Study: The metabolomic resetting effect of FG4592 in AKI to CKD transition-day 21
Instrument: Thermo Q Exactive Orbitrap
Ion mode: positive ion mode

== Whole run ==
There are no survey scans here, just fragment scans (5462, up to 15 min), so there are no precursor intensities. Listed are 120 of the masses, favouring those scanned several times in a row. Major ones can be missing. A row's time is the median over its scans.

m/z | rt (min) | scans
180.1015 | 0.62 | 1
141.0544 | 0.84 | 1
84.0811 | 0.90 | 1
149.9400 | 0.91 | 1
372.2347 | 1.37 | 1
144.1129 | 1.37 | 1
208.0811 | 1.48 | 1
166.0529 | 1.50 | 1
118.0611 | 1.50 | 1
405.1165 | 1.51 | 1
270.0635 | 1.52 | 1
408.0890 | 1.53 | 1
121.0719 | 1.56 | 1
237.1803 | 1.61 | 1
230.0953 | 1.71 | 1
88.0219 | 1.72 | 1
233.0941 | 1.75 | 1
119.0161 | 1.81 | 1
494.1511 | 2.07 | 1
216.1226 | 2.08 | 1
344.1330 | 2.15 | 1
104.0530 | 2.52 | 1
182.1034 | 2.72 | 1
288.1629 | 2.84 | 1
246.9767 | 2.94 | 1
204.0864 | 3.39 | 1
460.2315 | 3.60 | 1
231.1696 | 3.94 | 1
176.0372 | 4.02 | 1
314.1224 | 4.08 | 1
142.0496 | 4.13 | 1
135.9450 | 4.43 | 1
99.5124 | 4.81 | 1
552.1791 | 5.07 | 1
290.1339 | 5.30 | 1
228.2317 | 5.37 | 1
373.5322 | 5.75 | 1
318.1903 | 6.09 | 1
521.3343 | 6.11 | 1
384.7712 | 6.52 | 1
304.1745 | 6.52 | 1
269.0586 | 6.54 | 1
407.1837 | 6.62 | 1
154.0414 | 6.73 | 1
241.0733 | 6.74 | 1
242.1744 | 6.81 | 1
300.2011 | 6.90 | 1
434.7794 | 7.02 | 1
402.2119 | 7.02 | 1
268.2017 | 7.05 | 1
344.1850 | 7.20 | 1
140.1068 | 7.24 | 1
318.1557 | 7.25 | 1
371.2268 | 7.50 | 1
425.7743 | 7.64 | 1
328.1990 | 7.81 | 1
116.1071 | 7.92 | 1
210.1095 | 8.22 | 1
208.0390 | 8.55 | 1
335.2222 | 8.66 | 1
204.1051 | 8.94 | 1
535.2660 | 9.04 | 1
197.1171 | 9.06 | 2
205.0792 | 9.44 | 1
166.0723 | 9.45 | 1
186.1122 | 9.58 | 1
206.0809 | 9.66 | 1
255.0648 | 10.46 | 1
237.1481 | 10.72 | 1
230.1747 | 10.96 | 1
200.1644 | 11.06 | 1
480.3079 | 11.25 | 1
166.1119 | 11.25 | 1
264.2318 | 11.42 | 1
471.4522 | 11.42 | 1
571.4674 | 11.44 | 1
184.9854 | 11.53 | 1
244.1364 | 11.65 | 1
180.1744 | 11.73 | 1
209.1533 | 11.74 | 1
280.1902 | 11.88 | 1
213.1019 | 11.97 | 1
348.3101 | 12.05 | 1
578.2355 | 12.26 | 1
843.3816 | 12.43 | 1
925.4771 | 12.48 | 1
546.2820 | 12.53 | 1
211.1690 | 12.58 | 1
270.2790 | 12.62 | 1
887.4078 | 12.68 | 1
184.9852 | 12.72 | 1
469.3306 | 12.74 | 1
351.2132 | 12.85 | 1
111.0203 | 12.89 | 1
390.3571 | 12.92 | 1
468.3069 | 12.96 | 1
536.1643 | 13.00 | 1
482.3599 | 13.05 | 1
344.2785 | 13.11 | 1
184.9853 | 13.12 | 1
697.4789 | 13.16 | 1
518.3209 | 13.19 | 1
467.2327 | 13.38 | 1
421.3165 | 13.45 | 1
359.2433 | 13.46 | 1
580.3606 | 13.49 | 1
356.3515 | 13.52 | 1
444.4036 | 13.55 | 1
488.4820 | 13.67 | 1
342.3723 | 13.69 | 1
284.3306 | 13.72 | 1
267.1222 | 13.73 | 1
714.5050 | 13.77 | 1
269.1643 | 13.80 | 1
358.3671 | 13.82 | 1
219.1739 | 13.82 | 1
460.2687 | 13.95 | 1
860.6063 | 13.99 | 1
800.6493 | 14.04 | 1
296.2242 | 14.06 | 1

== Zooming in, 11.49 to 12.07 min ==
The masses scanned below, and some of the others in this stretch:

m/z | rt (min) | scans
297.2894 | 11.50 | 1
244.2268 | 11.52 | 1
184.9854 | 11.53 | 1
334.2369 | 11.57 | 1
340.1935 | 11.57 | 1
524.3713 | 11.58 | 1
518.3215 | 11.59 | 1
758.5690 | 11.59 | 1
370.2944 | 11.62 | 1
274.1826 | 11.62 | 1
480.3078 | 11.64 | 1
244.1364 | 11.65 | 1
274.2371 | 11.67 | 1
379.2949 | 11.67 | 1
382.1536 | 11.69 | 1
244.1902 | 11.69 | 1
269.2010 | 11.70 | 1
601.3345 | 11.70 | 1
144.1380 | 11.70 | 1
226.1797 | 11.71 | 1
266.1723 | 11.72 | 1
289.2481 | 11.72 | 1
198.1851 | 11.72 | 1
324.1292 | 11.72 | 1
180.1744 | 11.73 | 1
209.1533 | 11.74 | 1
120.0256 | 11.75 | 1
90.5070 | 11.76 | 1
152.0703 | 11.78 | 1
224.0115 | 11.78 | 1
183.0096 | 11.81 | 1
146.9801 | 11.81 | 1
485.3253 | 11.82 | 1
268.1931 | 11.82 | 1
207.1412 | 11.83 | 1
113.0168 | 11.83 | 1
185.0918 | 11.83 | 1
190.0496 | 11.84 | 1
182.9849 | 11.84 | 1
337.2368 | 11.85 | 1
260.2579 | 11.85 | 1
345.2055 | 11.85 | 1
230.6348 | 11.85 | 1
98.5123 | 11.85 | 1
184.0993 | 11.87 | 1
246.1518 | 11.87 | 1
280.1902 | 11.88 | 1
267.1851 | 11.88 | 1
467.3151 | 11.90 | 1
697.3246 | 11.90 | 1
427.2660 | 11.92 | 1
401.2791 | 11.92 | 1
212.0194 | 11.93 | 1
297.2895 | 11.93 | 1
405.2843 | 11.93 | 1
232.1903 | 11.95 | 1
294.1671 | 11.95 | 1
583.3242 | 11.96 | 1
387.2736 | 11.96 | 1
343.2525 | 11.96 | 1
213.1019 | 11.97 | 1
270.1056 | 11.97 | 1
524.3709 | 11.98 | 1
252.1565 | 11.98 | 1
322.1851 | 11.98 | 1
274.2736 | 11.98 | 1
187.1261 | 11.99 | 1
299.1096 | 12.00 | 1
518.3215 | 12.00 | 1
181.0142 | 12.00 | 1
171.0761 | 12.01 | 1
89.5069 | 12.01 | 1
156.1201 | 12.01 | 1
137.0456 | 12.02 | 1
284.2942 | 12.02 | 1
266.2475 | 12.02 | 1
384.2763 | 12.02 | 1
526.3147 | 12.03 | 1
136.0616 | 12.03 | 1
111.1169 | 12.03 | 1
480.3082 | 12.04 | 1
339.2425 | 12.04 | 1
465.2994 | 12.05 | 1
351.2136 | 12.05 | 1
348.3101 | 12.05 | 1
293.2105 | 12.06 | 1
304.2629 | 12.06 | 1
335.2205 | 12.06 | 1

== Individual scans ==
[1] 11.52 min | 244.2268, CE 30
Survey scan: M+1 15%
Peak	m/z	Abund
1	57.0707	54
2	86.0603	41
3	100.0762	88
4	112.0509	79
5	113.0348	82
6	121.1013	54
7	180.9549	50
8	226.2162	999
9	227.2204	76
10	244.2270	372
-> C14H30NO2+; most likely C14H29NO2 as [M+H]+. No structure assigned. Estimated probability 0.91.

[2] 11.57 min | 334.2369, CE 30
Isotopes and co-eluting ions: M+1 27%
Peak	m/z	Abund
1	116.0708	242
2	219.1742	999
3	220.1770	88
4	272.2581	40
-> Assigned ions: 219.1742 C15H23O+, 116.0708 C5H10NO2+. C20H32NO3+; most likely C20H31NO3 as [M+H]+. No structure assigned. Estimated probability 0.99. Class: Carboxylic acids and derivatives.
Structure candidates for C20H31NO3 [M+H]+, most likely first:
- CC(C)(C)c1cc(CN2CCCC2C(=O)O)cc(C(C)(C)C)c1O (in silico) 22%
- other 78%

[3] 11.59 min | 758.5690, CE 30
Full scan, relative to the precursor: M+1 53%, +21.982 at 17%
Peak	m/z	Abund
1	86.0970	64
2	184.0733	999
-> C42H81NO8P+; most likely C42H80NO8P as [M+H]+. No structure assigned. Estimated probability 0.94. Class: Glycerophospholipids.

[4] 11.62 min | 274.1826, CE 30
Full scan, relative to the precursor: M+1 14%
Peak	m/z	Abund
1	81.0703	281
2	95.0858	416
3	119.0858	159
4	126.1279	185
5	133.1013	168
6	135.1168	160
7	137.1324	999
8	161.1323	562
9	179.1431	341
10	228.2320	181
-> Ion formula C14H28NO2S+; adduct and structure open. Estimated probability 0.96.

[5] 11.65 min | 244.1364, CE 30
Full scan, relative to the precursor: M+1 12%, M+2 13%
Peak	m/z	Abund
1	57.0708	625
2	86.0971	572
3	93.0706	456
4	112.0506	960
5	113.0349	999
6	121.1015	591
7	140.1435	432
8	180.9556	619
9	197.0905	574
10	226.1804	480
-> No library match. No formula scored well. Fragments with one fitting formula: 140.1435 C9H18N+, 121.1015 C9H13+.

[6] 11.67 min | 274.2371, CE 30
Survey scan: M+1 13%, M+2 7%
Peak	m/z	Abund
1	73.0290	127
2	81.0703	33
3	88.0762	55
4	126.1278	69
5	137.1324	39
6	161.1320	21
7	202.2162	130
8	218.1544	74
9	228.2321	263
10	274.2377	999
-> Assigned product ions: 228.2321 C14H30NO+, 202.2162 C12H28NO+. Ion formula C15H32NO3+; adduct and structure open. Estimated probability 0.98.

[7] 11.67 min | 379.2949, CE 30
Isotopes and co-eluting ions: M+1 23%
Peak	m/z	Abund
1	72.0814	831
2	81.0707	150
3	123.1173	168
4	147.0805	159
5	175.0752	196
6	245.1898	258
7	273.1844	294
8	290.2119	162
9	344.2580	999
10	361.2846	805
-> Assigned ions: 361.2846 C22H37N2O2+, 344.2580 C22H34NO2+, 72.0814 C4H10N+. C22H39N2O3+; most likely C22H38N2O3 as [M+H]+. No structure assigned. Estimated probability 0.89.

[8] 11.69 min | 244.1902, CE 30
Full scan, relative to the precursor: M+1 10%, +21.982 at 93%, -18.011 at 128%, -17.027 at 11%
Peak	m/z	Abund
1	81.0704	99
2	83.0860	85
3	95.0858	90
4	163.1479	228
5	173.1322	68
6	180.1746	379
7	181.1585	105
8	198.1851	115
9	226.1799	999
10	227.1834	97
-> Assigned ions: 226.1799 C13H24NO2+, 198.1851 C12H24NO+, 181.1585 C12H21O+, 180.1746 C12H22N+, 163.1479 C12H19+, 81.0704 C6H9+. C13H26NO3+; most likely C13H25NO3 as [M+H]+. No structure assigned. Estimated probability 0.98. Class: Fatty Acyls.
Structure candidates for C13H25NO3 [M+H]+, most likely first:
- 13-amino-13-oxotridecanoic acid, NC(=O)CCCCCCCCCCCC(=O)O (in silico) 21%
- other 79%

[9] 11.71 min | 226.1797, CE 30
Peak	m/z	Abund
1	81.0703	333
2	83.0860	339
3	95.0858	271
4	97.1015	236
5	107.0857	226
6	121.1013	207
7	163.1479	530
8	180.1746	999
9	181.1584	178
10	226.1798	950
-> Appears at about the same time as scan 8, and the two masses fit one molecule, C13H25NO3, as [M+H]+ there and [M+H-H2O]+ here. The ion is then C13H24NO2+.
Structure candidates, most likely first:
- 13-amino-13-oxotridecanoic acid, NC(=O)CCCCCCCCCCCC(=O)O as [M+H-H2O]+ (in silico) 9%
- azacyclotetradecane-2,14-dione, O=C1CCCCCCCCCCCC(=O)N1 as [M+H]+ 3%
- 12-(methylamino)-12-oxododecanoic acid, CNC(=O)CCCCCCCCCCC(=O)O as [M+H-H2O]+ 3%
- other 85%

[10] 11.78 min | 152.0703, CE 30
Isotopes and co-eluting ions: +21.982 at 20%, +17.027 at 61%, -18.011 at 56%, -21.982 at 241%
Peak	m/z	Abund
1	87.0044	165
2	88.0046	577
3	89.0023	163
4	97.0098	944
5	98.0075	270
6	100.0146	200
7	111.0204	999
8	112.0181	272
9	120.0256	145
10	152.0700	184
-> Ion formula probably C8H10NO2+. Much of the strong signal is not assigned to this ion.

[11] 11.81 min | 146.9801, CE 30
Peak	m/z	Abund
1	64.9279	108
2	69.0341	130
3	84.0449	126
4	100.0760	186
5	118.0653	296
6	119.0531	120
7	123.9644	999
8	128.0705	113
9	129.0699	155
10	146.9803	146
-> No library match. No formula scored well. The spectrum may be mixed.

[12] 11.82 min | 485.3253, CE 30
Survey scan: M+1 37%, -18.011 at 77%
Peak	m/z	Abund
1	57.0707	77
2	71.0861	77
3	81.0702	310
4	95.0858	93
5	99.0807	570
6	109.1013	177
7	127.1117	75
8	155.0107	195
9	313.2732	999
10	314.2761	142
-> Ion formula C30H45O5+; adduct and structure open. This scan alone may not settle the call.

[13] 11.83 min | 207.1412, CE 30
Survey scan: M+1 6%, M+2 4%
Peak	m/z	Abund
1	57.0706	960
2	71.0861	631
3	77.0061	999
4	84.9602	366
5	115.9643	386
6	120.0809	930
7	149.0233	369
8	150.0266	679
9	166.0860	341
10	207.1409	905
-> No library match. No formula scored well. Fragments with one fitting formula: 71.0861 C5H11+.

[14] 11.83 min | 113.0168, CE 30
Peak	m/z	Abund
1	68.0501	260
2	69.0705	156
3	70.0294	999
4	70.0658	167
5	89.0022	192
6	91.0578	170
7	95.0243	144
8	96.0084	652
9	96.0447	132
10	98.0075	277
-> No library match. No formula scored well. The spectrum may be mixed.

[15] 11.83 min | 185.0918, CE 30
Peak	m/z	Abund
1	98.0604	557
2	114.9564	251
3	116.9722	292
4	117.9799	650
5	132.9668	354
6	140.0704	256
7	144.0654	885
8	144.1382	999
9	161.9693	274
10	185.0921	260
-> Ion formula probably C8H13N2O3+. The spectrum may be mixed.

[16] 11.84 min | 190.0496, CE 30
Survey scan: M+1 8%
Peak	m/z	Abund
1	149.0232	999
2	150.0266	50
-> Ion formula probably C10H8NO3+. Estimated probability 0.57.

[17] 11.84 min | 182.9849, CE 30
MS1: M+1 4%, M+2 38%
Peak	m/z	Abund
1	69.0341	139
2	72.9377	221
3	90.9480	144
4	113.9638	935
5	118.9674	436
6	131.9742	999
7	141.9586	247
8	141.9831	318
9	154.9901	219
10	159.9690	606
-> Reads as inorganic or metal-containing ion. Estimated probability 0.80.

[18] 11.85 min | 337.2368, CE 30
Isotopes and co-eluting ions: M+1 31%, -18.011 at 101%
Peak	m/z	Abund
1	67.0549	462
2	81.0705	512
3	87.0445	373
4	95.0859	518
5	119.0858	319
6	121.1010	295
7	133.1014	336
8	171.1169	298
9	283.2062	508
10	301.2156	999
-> C20H33O4+; most likely C20H32O4 as [M+H]+. No structure assigned. Estimated probability 0.71.
Structure candidates for C20H32O4 [M+H]+, most likely first:
- PGB1, CCCCCC(O)C=CC1=C(CCCCCCC(=O)O)C(=O)CC1 15%
- other 85%

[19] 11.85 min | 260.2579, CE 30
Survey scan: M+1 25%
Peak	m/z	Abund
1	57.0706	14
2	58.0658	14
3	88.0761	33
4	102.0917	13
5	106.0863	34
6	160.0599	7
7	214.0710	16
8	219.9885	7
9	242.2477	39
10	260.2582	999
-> Ion formula C15H34NO2+; adduct and structure open. Estimated probability 1.00. Class: Fatty Acyls.

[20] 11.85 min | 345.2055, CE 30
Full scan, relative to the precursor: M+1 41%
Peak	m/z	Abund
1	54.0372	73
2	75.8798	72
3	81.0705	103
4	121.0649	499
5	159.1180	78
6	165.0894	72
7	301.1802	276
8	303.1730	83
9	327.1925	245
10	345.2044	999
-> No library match. No formula scored well. Fragments with one fitting formula: 121.0649 C8H9O+, 81.0705 C6H9+.

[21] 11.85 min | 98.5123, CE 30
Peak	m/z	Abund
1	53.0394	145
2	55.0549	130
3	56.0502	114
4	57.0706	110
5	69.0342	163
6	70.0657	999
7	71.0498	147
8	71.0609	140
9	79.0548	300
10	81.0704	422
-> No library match. No formula scored well.

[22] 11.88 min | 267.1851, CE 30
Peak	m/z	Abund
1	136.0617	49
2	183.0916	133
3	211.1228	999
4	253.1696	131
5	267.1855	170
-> C18H23N2+; most likely C18H22N2 as [M+H]+. No structure assigned. Estimated probability 0.86.
Structure candidates for C18H22N2 [M+H]+, most likely first:
- 2,2,4-trimethyl-N-phenyl-3,4-dihydro-1H-quinolin-6-amine, CC1CC(C)(C)Nc2ccc(Nc3ccccc3)cc21 14%
- other 86%

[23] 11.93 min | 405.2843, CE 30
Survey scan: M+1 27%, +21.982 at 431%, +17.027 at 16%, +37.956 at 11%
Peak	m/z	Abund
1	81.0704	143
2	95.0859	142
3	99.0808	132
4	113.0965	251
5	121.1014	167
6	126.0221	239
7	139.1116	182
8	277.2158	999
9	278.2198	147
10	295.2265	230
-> Assigned product ions: 295.2265 C18H31O3+, 277.2158 C18H29O2+, 113.0965 C7H13O+. C21H41O7+; most likely C21H40O7 as [M+H]+. No structure assigned. Estimated probability 0.95. Class: Fatty Acyls.

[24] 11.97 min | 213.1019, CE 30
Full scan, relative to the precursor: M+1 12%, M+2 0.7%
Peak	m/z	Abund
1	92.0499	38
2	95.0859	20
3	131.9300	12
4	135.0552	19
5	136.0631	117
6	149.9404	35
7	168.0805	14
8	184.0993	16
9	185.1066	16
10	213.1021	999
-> Assigned ions: 185.1066 C12H13N2+, 168.0805 C12H10N+, 135.0552 C7H7N2O+, 92.0499 C6H6N+. [M+H]+ of C13H12N2O; best candidate, uncertain: N-(4-anilinophenyl)formamide, O=CNc1ccc(Nc2ccccc2)cc1. Estimated probability 0.69. Class: Benzene and substituted derivatives.
Structure candidates for C13H12N2O [M+H]+, most likely first:
- N-(4-anilinophenyl)formamide, O=CNc1ccc(Nc2ccccc2)cc1 69%
- other 31%

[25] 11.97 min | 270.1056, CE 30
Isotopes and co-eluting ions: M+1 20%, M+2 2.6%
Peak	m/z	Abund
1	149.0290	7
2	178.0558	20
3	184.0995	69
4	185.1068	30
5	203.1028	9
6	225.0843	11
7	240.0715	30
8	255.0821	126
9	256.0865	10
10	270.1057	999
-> Ion formula probably C15H16N3S+. Estimated probability 0.72.

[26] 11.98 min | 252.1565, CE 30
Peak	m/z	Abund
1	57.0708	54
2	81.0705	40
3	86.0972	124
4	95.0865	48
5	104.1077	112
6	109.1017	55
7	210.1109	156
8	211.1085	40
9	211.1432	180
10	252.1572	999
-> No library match. No formula scored well. Losses from the precursor: C3H6 to 210.1109. Fragments with one fitting formula: 109.1017 C8H13+. The spectrum may be mixed.

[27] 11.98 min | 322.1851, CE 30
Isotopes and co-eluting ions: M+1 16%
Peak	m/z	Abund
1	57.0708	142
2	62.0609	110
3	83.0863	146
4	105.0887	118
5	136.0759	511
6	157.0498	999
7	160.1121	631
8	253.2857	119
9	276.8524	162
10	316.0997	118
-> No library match. No formula scored well. Fragments with one fitting formula: 160.1121 C11H14N+, 136.0759 C8H10NO+. Possible markers: 136.0759 (tyrosine immonium).

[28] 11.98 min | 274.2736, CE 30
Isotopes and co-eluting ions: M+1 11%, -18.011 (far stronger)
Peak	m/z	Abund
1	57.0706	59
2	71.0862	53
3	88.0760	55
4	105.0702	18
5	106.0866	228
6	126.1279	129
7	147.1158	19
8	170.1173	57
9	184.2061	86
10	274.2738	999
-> Ion formula C16H36NO2+; adduct and structure open. Estimated probability 1.00. Class: Fatty Acyls.

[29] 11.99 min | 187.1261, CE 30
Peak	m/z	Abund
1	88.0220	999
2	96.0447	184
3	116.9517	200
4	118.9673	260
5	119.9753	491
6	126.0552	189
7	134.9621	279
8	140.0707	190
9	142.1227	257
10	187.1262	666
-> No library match. No formula scored well. The spectrum may be mixed.

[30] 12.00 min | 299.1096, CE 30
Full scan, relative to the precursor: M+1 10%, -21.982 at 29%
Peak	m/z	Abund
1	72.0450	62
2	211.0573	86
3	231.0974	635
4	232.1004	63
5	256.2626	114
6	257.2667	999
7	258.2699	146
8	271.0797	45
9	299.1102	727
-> Assigned ions: 271.0797 C10H16NaO7+, 211.0573 C8H12NaO5+. Ion formula C12H20NaO7+; adduct and structure open.

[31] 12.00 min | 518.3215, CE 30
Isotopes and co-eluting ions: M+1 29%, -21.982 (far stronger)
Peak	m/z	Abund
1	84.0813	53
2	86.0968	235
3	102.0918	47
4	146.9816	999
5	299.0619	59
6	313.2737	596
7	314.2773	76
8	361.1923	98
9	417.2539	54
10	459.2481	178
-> Tentatively the lipid LPC 16:0 (C24H50NO7P, [M+Na]+). Estimated probability 0.60.

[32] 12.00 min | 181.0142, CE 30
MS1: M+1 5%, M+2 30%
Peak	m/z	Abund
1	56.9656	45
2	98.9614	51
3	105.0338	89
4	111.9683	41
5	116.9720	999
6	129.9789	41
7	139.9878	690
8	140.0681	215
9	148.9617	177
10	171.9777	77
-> Reads as inorganic or metal-containing ion. Estimated probability 0.80.

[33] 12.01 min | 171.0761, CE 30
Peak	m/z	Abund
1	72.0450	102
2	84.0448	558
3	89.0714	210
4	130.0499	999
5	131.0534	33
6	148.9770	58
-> Fragments: 130.0499 C5H8NO3+, 89.0714 C3H9N2O+, 84.0448 C4H6NO+, 72.0450 C3H6NO+. [M+H-H2O]+ of C7H12N2O4; best candidate, uncertain: Aceglutamide, CC(=O)NC(CCC(N)=O)C(=O)O. Estimated probability 0.54. The spectrum may be mixed.
Structure candidates for C7H12N2O4 [M+H-H2O]+, most likely first:
- Aceglutamide, CC(=O)NC(CCC(N)=O)C(=O)O 54%
- other 46%

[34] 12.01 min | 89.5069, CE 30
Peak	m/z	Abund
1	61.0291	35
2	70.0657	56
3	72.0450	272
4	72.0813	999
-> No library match. No formula scored well. The spectrum may be mixed.

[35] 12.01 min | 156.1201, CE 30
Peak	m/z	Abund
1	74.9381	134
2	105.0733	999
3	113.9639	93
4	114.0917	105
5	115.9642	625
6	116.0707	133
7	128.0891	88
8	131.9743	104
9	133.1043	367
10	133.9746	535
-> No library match. No formula scored well. The spectrum may be mixed.

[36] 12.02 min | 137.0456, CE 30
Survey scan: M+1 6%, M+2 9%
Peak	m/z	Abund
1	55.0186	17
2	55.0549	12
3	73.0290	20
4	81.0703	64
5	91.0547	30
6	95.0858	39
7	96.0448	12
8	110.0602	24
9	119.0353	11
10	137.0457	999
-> Ion formula C5H5N4O+; adduct and structure open.

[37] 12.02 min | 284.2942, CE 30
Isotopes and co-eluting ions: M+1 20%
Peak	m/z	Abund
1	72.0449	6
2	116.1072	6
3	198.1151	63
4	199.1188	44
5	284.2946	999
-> Ion formula C18H38NO+; adduct and structure open. This scan alone may not settle the call.

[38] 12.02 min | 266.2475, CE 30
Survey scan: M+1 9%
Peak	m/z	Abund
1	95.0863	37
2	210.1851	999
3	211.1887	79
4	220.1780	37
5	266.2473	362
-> Ion formula C17H32NO+; adduct and structure open. Estimated probability 0.95.

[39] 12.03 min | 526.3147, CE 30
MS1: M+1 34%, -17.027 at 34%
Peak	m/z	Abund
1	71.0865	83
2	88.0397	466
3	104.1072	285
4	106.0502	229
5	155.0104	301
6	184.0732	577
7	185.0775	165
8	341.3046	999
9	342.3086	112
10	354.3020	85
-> Tentatively the lipid LPS 18:0 (C24H48NO9P, [M+H]+). Estimated probability 0.92.

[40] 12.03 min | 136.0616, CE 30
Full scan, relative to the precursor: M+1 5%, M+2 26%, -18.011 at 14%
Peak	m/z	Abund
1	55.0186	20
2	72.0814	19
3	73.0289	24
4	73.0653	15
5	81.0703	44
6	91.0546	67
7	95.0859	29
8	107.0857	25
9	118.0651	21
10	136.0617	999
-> Ion formula probably C5H6N5+.

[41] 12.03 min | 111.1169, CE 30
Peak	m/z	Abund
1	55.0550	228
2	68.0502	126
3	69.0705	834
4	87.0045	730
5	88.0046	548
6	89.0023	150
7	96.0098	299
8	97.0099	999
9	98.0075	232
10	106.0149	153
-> Ion formula probably C8H15+. Much of the strong signal is not assigned to this ion. The spectrum may be mixed.

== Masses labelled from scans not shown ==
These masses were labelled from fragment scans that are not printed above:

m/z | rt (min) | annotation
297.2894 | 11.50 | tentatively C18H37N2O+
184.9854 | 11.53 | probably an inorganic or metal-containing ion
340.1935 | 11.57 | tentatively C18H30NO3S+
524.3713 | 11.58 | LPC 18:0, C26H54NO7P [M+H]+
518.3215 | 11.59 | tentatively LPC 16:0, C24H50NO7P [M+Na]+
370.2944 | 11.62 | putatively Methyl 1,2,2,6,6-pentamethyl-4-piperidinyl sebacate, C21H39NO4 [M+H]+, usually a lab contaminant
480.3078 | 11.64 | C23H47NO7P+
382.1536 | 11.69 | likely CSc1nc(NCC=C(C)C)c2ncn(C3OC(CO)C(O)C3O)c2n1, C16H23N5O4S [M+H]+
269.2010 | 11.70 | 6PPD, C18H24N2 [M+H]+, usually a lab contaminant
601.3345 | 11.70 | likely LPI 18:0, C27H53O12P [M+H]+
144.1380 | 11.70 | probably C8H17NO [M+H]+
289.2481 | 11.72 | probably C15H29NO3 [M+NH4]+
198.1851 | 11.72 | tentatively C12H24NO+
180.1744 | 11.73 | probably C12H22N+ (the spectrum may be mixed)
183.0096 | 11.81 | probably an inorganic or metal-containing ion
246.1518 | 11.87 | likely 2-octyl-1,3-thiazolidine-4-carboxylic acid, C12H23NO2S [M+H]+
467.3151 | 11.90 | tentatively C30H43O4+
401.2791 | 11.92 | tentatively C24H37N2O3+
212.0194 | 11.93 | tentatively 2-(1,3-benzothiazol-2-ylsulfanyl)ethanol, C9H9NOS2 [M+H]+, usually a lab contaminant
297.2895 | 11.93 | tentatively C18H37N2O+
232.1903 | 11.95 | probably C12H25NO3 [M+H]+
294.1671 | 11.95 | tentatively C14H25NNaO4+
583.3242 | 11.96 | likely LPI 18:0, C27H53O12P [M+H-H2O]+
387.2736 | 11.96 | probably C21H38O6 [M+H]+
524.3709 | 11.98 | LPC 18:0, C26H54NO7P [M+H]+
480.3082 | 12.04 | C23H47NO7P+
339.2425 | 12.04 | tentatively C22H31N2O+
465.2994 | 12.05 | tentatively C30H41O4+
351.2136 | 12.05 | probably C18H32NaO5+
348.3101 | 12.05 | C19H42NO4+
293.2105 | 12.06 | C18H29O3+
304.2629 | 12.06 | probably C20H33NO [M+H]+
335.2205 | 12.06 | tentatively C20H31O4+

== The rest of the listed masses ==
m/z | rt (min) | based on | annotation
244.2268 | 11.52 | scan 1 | probably C14H29NO2 [M+H]+
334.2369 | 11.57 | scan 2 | probably C20H31NO3 [M+H]+
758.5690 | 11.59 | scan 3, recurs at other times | probably C42H80NO8P [M+H]+ (perhaps background, or a peak's tail)
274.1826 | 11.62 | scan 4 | C14H28NO2S+
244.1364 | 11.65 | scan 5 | unknown
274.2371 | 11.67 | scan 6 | C15H32NO3+
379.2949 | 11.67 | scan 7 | probably C22H38N2O3 [M+H]+
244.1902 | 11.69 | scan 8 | probably C13H25NO3 [M+H]+
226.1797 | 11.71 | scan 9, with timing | probably [M+H-H2O]+ of the molecule that gives 244.1902 (C13H25NO3)
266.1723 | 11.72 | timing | probably [M+Na]+ of the molecule that gives 244.1902 (C13H25NO3)
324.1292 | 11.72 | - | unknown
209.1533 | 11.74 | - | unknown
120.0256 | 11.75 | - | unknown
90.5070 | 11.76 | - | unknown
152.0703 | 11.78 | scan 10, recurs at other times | tentatively C8H10NO2+ (the spectrum may be mixed) (perhaps background, or a peak's tail)
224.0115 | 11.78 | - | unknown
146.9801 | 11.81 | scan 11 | unknown
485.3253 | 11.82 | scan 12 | probably C30H45O5+
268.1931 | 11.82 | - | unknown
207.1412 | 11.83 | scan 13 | unknown
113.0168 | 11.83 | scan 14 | unknown
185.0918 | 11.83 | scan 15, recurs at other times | tentatively C8H13N2O3+ (the spectrum may be mixed) (perhaps background, or a peak's tail)
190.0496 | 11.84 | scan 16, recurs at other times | tentatively C10H8NO3+ (perhaps background, or a peak's tail)
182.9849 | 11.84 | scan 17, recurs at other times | probably an inorganic or metal-containing ion (perhaps background, or a peak's tail)
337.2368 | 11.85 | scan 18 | probably C20H32O4 [M+H]+
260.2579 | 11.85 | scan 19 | C15H34NO2+
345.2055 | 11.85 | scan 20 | unknown
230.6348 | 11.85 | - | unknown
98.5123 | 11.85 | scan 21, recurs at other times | unknown (perhaps background, or a peak's tail)
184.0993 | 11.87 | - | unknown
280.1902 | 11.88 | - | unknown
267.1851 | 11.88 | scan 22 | probably C18H22N2 [M+H]+
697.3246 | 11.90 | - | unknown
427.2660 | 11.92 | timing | probably [M+Na]+ of the molecule that gives 405.2843 (C21H40O7)
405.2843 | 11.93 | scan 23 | probably C21H40O7 [M+H]+
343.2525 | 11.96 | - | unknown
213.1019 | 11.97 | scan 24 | tentatively N-(4-anilinophenyl)formamide, C13H12N2O [M+H]+, usually a lab contaminant
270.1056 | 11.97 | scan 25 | tentatively C15H16N3S+
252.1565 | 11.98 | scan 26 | unknown
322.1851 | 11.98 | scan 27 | unknown
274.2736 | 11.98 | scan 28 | C16H36NO2+
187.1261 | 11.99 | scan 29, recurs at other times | unknown (perhaps background, or a peak's tail)
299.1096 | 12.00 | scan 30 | probably C12H20NaO7+
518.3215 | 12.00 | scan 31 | tentatively LPC 16:0, C24H50NO7P [M+Na]+
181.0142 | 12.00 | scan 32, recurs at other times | probably an inorganic or metal-containing ion (perhaps background, or a peak's tail)
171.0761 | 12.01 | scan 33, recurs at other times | tentatively Aceglutamide, C7H12N2O4 [M+H-H2O]+ (the spectrum may be mixed) (perhaps background, or a peak's tail)
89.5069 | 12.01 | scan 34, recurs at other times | unknown (perhaps background, or a peak's tail)
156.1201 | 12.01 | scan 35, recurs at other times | unknown (perhaps background, or a peak's tail)
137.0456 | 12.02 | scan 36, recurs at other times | probably C5H5N4O+ (perhaps background, or a peak's tail)
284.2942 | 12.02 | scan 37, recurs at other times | probably C18H38NO+ (perhaps background, or a peak's tail)
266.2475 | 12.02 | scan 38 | C17H32NO+
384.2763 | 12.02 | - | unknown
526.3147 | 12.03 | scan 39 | tentatively LPS 18:0, C24H48NO9P [M+H]+
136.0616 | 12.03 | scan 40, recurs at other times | tentatively C5H6N5+ (perhaps background, or a peak's tail)
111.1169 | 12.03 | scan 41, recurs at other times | tentatively C8H15+ (the spectrum may be mixed) (perhaps background, or a peak's tail)

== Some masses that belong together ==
- At 11.69 min, 3 masses probably come from one molecule, C13H25NO3: 244.1902 [M+H]+, 266.1723 [M+Na]+ and 226.1797 [M+H-H2O]+.
- At 11.93 min, 2 masses probably come from one molecule, C21H40O7: 405.2843 [M+H]+ and 427.2660 [M+Na]+.